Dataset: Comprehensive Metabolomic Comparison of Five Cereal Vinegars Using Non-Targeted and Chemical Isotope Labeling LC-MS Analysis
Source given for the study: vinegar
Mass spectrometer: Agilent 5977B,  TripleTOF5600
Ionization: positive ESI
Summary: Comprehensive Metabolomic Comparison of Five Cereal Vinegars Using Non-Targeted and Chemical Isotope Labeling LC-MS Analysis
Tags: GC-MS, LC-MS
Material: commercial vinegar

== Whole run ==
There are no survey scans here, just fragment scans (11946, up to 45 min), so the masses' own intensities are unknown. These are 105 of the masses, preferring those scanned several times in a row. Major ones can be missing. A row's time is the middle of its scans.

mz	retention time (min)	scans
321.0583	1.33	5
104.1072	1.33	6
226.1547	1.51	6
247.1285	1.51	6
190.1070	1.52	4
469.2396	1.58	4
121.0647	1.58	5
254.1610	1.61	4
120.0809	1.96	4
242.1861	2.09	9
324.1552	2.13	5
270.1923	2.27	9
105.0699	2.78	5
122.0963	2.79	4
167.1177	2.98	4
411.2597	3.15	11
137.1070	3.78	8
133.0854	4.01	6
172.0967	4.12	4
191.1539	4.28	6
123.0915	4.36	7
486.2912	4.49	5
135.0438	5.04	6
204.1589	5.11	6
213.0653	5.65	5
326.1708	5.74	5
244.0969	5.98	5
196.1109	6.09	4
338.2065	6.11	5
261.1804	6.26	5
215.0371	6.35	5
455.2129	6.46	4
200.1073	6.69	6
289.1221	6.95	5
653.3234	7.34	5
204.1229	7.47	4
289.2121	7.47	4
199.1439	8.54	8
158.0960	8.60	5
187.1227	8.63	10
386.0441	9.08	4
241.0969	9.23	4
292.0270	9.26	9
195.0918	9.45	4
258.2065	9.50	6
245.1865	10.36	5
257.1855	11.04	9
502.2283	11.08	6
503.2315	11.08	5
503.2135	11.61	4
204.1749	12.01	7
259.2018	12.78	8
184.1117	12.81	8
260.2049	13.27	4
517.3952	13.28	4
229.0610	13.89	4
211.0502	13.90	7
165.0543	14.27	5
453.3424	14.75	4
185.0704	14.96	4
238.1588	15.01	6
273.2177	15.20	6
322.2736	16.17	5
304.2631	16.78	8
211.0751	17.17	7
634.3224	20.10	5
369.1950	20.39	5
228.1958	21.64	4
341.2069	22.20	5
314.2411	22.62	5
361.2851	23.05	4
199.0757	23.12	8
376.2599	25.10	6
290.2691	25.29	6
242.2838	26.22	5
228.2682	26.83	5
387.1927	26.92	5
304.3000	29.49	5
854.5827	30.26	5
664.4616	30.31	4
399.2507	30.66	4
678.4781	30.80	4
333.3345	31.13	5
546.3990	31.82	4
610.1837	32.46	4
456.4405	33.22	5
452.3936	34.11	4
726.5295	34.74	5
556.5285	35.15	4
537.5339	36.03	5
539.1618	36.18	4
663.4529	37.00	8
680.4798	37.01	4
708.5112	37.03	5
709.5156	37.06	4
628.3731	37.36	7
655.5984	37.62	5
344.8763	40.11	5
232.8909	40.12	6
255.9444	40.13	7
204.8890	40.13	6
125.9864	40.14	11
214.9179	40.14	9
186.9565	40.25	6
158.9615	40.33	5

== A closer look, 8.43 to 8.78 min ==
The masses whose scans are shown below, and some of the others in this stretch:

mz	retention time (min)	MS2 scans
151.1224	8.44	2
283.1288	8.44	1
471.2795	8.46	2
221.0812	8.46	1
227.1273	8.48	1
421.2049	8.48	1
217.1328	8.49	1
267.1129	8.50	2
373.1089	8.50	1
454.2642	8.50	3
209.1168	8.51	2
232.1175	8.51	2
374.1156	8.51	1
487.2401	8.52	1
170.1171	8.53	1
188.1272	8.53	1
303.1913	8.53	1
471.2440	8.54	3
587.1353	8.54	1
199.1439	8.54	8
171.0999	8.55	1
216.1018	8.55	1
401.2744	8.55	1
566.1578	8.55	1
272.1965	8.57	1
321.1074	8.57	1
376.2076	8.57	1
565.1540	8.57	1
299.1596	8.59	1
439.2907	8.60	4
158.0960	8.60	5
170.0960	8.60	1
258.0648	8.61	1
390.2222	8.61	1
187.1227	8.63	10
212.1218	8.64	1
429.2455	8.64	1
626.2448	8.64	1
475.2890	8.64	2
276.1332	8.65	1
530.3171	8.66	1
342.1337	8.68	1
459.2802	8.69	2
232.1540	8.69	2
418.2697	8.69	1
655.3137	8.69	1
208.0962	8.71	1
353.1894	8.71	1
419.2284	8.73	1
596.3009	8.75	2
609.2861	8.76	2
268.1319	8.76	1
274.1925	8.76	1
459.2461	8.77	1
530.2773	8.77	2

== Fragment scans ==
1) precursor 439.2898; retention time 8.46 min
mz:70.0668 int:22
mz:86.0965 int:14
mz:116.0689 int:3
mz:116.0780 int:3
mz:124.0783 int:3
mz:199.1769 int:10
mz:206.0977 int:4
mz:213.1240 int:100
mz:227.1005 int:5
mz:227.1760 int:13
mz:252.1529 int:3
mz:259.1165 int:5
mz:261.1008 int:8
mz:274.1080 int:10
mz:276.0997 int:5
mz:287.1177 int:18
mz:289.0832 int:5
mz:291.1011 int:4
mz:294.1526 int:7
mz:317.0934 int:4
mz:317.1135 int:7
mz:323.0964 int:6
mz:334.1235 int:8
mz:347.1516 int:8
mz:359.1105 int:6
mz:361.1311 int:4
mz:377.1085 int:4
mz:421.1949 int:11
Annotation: Ion formula probably C22H39N4O5+.
Candidates for C22H38N4O5 [M+H]+, with the chance of each:
- CCC(C)C(N)C(=O)NC(CC(C)C)C(=O)N1CCCC1C(=O)N1CCCC1C(=O)O: 0.15
- CCC(C)C(N)C(=O)NC(C(=O)N1CCCC1C(=O)N1CCCC1C(=O)O)C(C)CC (in silico): 0.03
- CC(C)CC(N)C(=O)NC(CC(C)C)C(=O)N1CCCC1C(=O)N1CCCC1C(=O)O (in silico): 0.03
- CCC(C)C(NC(=O)C(N)CC(C)C)C(=O)N1CCCC1C(=O)N1CCCC1C(=O)O (in silico): 0.03
- not listed: 0.76
Peak formulas, by exact mass:
- 227.1760 C12H23N2O2+
- 213.1240 C10H17N2O3+
- 206.0977 C15H12N+
- 86.0965 C5H12N+

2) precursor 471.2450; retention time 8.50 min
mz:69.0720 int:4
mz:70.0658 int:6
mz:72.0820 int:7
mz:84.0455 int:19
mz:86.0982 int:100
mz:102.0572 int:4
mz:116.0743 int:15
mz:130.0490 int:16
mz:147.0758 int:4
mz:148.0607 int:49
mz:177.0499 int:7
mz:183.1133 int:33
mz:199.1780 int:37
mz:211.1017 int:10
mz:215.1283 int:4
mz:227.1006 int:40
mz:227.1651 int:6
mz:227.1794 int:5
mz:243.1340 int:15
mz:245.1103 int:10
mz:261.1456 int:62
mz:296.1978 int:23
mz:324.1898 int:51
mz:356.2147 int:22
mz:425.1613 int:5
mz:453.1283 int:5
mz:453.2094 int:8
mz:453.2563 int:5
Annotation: Ion formula C21H35N4O8+; adduct and structure open. Class: Polypeptides.
Peak formulas, by exact mass:
- 296.1978 C15H26N3O3+ (C6H9NO5 lost)
- 261.1456 C11H21N2O5+
- 245.1103 C5H17N4O7+
- 243.1340 C11H19N2O4+
- 227.1794 C17H23+
- 227.1651 C13H23O3+
- 183.1133 C9H15N2O2+
- 177.0499 C5H9N2O5+
- 148.0607 C5H10NO4+
- 147.0758 C5H11N2O3+
- 84.0455 C4H6NO+
- 72.0820 C4H10N+
- 70.0658 C4H8N+

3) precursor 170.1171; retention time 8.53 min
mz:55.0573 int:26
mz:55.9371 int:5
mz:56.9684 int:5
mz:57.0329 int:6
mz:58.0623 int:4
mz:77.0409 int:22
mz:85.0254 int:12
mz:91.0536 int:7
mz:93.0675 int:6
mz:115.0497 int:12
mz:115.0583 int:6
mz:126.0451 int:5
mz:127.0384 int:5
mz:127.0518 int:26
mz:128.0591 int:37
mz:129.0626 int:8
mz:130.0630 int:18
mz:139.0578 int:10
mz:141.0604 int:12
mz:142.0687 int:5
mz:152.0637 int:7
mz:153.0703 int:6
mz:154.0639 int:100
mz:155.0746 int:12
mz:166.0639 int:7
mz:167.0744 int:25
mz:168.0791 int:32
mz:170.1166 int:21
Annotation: Small ions: 57.0329 C3H5O+.

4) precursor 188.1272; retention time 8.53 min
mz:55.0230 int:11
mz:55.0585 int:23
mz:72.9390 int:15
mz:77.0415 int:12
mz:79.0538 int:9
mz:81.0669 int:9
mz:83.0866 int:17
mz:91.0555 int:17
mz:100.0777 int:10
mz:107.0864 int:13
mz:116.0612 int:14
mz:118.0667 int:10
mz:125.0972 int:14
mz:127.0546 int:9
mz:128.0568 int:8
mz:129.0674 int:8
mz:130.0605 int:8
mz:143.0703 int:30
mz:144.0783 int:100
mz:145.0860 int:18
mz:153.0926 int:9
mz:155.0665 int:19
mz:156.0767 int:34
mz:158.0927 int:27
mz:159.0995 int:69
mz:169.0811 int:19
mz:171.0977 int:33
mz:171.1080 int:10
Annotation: Ion formula probably C9H18NO3+. This spectrum alone may not be enough to confirm it.

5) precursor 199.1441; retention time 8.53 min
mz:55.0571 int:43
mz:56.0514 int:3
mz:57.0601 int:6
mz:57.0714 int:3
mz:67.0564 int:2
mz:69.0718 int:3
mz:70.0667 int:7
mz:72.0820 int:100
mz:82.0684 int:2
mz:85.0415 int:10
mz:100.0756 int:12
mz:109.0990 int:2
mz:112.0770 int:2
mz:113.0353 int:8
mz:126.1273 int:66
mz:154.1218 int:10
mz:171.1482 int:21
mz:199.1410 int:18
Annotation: Ion C10H19N2O2+, likely [M+H]+ of C10H18N2O2; structure open. Class: Carboxylic acids and derivatives. A better scan would help confirm this.
Candidates for C10H18N2O2 [M+H]+, with the chance of each:
- 3,6-Diisopropylpiperazine-2,5-dione, CC(C)C1NC(=O)C(C(C)C)NC1=O: 0.24
- not listed: 0.76
Peak formulas, by exact mass:
- 126.1273 C8H16N+ (C2H3NO2 lost)
- 113.0353 C4H5N2O2+ (C6H14 lost)
- 100.0756 C5H10NO+ (C5H9NO lost)
- 72.0820 C4H10N+ (C6H9NO2 lost)

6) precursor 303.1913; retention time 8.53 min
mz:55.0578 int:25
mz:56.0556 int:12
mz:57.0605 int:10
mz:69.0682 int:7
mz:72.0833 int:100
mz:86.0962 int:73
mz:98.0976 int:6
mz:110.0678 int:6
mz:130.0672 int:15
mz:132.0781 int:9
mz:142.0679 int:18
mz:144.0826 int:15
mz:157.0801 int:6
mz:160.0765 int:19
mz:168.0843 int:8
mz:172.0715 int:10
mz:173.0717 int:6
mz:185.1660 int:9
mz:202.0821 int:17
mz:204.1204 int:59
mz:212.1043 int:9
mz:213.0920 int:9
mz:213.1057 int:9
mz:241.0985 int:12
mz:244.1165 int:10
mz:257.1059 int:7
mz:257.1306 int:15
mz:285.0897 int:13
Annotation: Ion formula probably C14H27N2O5+. A better scan would help confirm this. Much of the strong signal is not assigned to this ion.

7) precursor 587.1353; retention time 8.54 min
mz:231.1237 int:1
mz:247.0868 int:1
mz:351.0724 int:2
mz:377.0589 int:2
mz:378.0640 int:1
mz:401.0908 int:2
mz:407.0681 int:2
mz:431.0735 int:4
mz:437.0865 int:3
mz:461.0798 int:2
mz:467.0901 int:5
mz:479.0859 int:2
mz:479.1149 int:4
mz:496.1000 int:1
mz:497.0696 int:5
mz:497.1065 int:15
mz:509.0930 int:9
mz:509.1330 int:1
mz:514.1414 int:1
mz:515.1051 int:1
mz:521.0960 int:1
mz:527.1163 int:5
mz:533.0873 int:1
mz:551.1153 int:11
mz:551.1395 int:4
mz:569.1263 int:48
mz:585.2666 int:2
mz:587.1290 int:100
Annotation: Mass differences fit H2O to 569.1263, 2 H2O to 551.1153, C6H6 to 509.0930. Candidate ion formulas, none certain: C23H27N2O16+, score 0.45. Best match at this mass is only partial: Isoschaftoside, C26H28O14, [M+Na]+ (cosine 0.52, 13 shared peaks).

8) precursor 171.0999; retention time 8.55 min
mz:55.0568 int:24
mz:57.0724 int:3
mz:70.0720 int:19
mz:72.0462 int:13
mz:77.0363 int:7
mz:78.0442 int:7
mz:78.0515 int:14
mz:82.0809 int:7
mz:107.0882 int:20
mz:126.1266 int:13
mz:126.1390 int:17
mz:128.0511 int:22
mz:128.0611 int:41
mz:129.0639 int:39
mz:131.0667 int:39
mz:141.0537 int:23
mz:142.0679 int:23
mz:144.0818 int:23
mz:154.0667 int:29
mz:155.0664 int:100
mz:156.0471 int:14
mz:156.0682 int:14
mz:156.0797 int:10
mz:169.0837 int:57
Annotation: Ion formula C12H12N+; adduct and structure open. The selected precursor is its M+1 isotope peak.

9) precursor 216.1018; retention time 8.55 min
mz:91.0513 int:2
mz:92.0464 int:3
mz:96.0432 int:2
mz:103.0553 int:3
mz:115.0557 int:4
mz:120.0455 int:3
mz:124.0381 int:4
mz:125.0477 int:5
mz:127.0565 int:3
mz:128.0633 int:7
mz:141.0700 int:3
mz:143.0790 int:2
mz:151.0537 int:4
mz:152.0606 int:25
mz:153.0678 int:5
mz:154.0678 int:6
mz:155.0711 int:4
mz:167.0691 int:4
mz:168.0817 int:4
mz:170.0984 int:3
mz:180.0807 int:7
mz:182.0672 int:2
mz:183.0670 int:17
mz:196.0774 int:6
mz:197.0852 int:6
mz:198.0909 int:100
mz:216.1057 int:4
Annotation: Ion formula C13H14NO2+; adduct and structure open.
Peak formulas, by exact mass:
- 198.0909 C13H12NO+ (H2O lost)
- 183.0670 C12H9NO+•
- 180.0807 C13H10N+ (2 H2O lost)
- 168.0817 C12H10N+ (CH4O2 lost)
- 151.0537 C12H7+

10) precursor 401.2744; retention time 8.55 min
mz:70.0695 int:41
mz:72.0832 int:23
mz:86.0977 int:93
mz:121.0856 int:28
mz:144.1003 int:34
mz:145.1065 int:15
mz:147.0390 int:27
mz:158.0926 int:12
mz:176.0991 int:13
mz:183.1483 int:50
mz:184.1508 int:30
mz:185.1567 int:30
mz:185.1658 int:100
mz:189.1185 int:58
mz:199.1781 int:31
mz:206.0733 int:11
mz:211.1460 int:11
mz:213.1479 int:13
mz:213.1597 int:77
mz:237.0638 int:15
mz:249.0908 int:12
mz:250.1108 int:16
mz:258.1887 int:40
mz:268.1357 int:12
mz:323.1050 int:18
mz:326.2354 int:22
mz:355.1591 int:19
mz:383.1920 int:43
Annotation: Small ions: 121.0856 C5H13O3+, 86.0977 C5H12N+. Often a marker: 86.0977 (leucine or isoleucine immonium); isomers are possible.

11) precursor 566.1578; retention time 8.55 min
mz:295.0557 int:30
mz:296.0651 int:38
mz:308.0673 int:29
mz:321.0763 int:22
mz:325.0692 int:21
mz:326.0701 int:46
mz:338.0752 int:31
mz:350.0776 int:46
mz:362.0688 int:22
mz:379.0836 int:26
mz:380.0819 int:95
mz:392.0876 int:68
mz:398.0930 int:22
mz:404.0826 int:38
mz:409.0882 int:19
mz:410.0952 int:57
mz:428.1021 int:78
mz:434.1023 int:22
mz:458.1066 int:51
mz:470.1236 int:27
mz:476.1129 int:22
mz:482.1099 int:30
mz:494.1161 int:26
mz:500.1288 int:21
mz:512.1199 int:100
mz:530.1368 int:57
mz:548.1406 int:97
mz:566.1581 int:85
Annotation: Ion formula probably C26H29O14+. The selected precursor is its M+1 isotope peak.

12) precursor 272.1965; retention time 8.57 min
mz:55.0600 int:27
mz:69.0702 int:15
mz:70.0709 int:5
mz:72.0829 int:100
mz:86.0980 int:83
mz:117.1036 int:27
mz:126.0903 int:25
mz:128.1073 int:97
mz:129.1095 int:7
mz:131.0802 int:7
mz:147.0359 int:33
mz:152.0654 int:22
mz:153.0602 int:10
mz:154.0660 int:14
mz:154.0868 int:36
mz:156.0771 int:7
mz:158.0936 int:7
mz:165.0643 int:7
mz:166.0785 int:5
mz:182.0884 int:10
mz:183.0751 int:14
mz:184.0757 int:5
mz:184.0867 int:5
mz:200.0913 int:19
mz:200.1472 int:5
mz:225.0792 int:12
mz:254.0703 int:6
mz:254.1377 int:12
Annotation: Small ions: 117.1036 C5H13N2O+, 69.0702 C5H9+.

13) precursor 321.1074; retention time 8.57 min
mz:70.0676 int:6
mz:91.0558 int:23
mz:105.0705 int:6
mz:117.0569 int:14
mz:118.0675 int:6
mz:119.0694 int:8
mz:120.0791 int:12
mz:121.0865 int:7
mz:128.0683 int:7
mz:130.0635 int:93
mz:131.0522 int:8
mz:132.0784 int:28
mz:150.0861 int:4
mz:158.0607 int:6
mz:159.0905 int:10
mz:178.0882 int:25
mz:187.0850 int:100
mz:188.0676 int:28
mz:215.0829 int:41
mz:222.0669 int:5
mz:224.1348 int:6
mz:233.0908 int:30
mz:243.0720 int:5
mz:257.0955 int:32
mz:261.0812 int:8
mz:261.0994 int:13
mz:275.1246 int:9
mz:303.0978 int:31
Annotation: Ion C15H17N2O6+, likely [M+H]+ of C15H16N2O6; structure open.
Peak formulas, by exact mass:
- 303.0978 C15H15N2O5+ (H2O lost)
- 261.0994 C14H15NO4+•
- 215.0829 C12H11N2O2+ (C3H6O4 lost)
- 158.0607 C10H8NO+ (C5H9NO5 lost)
- 119.0694 C5H11O3+
- 117.0569 C8H7N+•
- 105.0705 C8H9+

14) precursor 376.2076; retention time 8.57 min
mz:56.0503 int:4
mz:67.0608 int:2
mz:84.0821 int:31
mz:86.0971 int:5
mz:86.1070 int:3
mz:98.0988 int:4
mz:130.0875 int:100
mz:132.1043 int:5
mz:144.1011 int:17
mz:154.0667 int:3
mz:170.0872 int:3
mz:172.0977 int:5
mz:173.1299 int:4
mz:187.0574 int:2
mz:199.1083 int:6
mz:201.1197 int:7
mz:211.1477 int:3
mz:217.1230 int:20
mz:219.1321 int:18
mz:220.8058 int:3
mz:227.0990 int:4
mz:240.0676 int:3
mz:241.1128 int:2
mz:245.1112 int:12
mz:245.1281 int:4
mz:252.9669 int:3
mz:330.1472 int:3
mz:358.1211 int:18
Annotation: Small ions: 130.0875 C6H12NO2+, 84.0821 C5H10N+. Often a marker: 84.0821 (lysine or pipecolate immonium); isomers are possible.

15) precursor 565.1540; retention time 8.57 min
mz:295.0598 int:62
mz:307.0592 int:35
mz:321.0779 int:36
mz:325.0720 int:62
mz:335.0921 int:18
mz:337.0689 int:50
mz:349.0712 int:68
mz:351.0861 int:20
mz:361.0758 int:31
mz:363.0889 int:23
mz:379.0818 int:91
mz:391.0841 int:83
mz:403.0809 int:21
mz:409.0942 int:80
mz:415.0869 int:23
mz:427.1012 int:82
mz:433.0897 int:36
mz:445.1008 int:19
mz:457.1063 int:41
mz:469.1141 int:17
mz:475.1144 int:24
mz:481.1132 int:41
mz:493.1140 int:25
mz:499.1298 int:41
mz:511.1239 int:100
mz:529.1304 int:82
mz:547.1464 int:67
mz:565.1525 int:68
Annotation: Putatively Isoschaftoside (C26H28O14, [M+H]+): O=c1cc(-c2ccc(O)cc2)oc2c(C3OC(CO)C(O)C(O)C3O)c(O)c(C3OCC(O)C(O)C3O)c(O)c12 The spectrum does not separate it from Schaftoside (O=c1cc(-c2ccc(O)cc2)oc2c(C3OCC(O)C(O)C3O)c(O)c(C3OC(CO)C(O)C(O)C3O)c(O)c12). Compound class: Flavonoids.
Peak formulas, by exact mass:
- 565.1525 C26H29O14+ precursor
- 547.1464 C26H27O13+ (H2O lost)
- 511.1239 C26H23O11+ (3 H2O lost)
- 493.1140 C26H21O10+
- 481.1132 C25H21O10+
- 469.1141 C24H21O10+
- 433.0897 C24H17O8+
- 427.1012 C22H19O9+ (C4H10O5 lost)
- 403.0809 C23H15O7+
- 351.0861 C20H15O6+
- 335.0921 C20H15O5+
- 325.0720 C18H13O6+
- 321.0779 C19H13O5+
- 307.0592 C18H11O5+
- 295.0598 C17H11O5+

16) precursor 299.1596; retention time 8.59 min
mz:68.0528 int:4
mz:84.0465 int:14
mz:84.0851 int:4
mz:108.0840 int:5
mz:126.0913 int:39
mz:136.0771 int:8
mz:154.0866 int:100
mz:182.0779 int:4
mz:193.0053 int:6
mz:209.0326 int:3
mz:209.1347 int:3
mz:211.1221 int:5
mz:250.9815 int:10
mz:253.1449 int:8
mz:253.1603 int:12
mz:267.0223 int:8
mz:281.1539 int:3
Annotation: Small ions: 136.0771 C8H10NO+. Candidate ion formulas, none certain: C14H23N2O5+, score 0.23.

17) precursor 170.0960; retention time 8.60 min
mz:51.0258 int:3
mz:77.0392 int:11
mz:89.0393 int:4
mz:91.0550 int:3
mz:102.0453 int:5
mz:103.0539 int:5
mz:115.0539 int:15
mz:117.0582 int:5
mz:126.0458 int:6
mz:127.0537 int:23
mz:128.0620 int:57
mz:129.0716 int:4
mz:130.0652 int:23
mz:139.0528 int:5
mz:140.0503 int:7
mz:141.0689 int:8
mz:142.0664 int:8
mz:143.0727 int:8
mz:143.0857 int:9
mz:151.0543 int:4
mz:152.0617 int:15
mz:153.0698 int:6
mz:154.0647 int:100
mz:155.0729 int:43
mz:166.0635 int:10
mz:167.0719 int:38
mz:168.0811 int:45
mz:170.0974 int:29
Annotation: Ion formula C12H12N+; adduct and structure open.
Peak formulas, by exact mass:
- 170.0974 C12H12N+ precursor
- 155.0729 C11H9N+•
- 154.0647 C11H8N+ (CH4 lost)
- 153.0698 C12H9+ (NH3 lost)
- 152.0617 C12H8+•
- 143.0857 C11H11+ (HCN lost)
- 142.0664 C10H8N+ (C2H4 lost)
- 140.0503 C10H6N+ (C2H6 lost)
- 130.0652 C9H8N+ (C3H4 lost)
- 128.0620 C10H8+•
- 127.0537 C10H7+ (C2H5N lost)
- 115.0539 C9H7+ (C3H5N lost)
- 103.0539 C8H7+ (C4H5N lost)
- 89.0393 C7H5+ (C5H7N lost)
- 77.0392 C6H5+ (C6H7N lost)

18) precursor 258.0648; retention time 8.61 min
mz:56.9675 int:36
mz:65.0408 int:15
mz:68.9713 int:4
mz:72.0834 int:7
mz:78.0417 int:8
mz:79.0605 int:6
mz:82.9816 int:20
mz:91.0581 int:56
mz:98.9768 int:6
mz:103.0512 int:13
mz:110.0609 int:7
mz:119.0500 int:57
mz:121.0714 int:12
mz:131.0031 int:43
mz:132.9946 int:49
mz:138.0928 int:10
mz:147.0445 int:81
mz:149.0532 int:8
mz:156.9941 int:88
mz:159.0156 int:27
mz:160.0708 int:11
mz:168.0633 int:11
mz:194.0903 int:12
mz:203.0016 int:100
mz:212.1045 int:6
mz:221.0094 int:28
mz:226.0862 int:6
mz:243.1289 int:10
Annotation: Small ions: 138.0928 C8H12NO+, 110.0609 C6H8NO+.

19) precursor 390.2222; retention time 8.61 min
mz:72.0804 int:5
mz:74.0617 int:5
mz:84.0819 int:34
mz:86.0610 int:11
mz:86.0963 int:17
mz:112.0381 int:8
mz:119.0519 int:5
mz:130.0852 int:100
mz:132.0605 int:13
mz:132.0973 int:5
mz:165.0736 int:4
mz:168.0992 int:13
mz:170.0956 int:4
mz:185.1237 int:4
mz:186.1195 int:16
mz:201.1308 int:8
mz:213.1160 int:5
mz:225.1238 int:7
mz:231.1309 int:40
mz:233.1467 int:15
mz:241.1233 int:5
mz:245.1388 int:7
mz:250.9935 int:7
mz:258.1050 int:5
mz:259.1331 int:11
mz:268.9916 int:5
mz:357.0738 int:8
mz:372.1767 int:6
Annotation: Small ions: 86.0963 C5H12N+, 86.0610 C4H8NO+, 84.0819 C5H10N+. Often a marker: 86.0963 (leucine or isoleucine immonium), 84.0819 (lysine or pipecolate immonium); isomers are possible.

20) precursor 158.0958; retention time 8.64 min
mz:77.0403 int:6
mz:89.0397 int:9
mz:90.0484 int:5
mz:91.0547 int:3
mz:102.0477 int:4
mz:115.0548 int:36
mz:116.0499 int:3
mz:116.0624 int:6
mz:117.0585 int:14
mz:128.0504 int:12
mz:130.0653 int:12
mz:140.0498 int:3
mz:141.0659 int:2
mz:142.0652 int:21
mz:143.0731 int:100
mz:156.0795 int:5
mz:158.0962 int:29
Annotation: Ion formula C11H12N+; adduct and structure open. Possibly formed in the source.
Peak formulas, by exact mass:
- 158.0962 C11H12N+ precursor
- 143.0731 C10H9N+•
- 142.0652 C10H8N+ (CH4 lost)
- 130.0653 C9H8N+ (C2H4 lost)
- 128.0504 C9H6N+ (C2H6 lost)
- 117.0585 C8H7N+•
- 115.0548 C9H7+ (C2H5N lost)
- 89.0397 C7H5+ (C4H7N lost)

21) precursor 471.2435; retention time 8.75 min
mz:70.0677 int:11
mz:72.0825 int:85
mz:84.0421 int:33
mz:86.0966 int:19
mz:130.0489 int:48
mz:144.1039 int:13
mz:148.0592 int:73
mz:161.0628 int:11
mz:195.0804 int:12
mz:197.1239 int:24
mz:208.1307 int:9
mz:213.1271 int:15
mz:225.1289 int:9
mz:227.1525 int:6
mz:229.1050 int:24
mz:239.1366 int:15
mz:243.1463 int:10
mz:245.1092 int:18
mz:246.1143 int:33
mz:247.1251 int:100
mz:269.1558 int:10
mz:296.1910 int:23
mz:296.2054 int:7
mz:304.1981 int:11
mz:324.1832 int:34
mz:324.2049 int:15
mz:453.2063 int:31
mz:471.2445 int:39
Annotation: Ion formula probably C21H35N4O8+. This spectrum alone may not be enough to confirm it.
Peak formulas, by exact mass:
- 471.2445 C21H35N4O8+ precursor
- 324.2049 C17H28N2O4+•
- 324.1832 C17H26NO5+ (C4H9N3O3 lost)
- 296.1910 C19H24N2O+•
- 269.1558 C18H21O2+
- 247.1251 C17H15N2+
- 246.1143 C14H16NO3+
- 243.1463 C10H19N4O3+
- 239.1366 C7H19N4O5+
- 229.1050 C6H17N2O7+
- 225.1289 C16H17O+
- 213.1271 C15H17O+
- 208.1307 C7H18N3O4+
- 197.1239 C5H17N4O4+
- 195.0804 C14H11O+
- 86.0966 C5H12N+

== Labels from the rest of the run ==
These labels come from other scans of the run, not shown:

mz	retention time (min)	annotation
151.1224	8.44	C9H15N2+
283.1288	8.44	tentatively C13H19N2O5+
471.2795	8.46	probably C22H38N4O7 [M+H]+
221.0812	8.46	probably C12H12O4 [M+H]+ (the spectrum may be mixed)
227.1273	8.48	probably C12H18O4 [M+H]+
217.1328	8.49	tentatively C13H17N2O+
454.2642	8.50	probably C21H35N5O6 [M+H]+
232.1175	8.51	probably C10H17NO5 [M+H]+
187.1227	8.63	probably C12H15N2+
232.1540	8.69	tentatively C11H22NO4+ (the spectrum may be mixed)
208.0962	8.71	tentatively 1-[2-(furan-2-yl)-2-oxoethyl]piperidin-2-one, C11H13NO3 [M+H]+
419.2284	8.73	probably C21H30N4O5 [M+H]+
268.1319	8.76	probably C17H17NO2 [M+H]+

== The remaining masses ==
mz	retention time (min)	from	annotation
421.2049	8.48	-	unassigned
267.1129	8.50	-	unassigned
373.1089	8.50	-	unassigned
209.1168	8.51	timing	probably [M+H-H2O]+ of the molecule that gives 227.1273 (C12H18O4)
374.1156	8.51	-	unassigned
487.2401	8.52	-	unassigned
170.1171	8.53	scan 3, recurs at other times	unassigned (perhaps background, or a peak's tail)
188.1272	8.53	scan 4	tentatively C9H18NO3+
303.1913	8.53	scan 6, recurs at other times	tentatively C14H27N2O5+ (the spectrum may be mixed) (perhaps background, or a peak's tail)
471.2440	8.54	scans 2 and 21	C21H35N4O8+
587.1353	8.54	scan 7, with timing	probably [M+Na]+ of the molecule that gives 565.1540 (putatively Isoschaftoside or an isomer)
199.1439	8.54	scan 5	probably C10H18N2O2 [M+H]+
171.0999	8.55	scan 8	perhaps an isotope peak of C12H12N+
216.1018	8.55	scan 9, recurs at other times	C13H14NO2+ (perhaps background, or a peak's tail)
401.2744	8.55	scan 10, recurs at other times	unassigned (perhaps background, or a peak's tail)
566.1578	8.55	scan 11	perhaps an isotope peak of C26H29O14+
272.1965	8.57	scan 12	unassigned
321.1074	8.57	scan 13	probably C15H16N2O6 [M+H]+
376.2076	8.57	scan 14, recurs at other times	unassigned (perhaps background, or a peak's tail)
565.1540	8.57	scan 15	putatively Isoschaftoside or an isomer, C26H28O14 [M+H]+
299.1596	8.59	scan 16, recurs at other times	unassigned (perhaps background, or a peak's tail)
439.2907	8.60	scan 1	tentatively C22H39N4O5+
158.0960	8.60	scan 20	C11H12N+
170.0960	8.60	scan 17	C12H12N+
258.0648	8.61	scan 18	unassigned
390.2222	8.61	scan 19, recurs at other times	unassigned (perhaps background, or a peak's tail)
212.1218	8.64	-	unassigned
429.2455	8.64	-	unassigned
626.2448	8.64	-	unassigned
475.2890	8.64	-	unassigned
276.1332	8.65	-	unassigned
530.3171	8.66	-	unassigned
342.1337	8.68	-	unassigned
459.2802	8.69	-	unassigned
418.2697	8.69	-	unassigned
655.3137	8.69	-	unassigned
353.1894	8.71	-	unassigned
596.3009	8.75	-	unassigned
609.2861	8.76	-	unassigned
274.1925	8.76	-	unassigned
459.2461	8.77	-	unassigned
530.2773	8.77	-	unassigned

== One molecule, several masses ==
- At 8.48 min, 2 masses probably come from one molecule, C12H18O4: 227.1273 [M+H]+ and 209.1168 [M+H-H2O]+.
- At 8.57 min, 2 masses probably come from one molecule, putatively Isoschaftoside or an isomer (C26H28O14): 565.1540 [M+H]+ and 587.1353 [M+Na]+.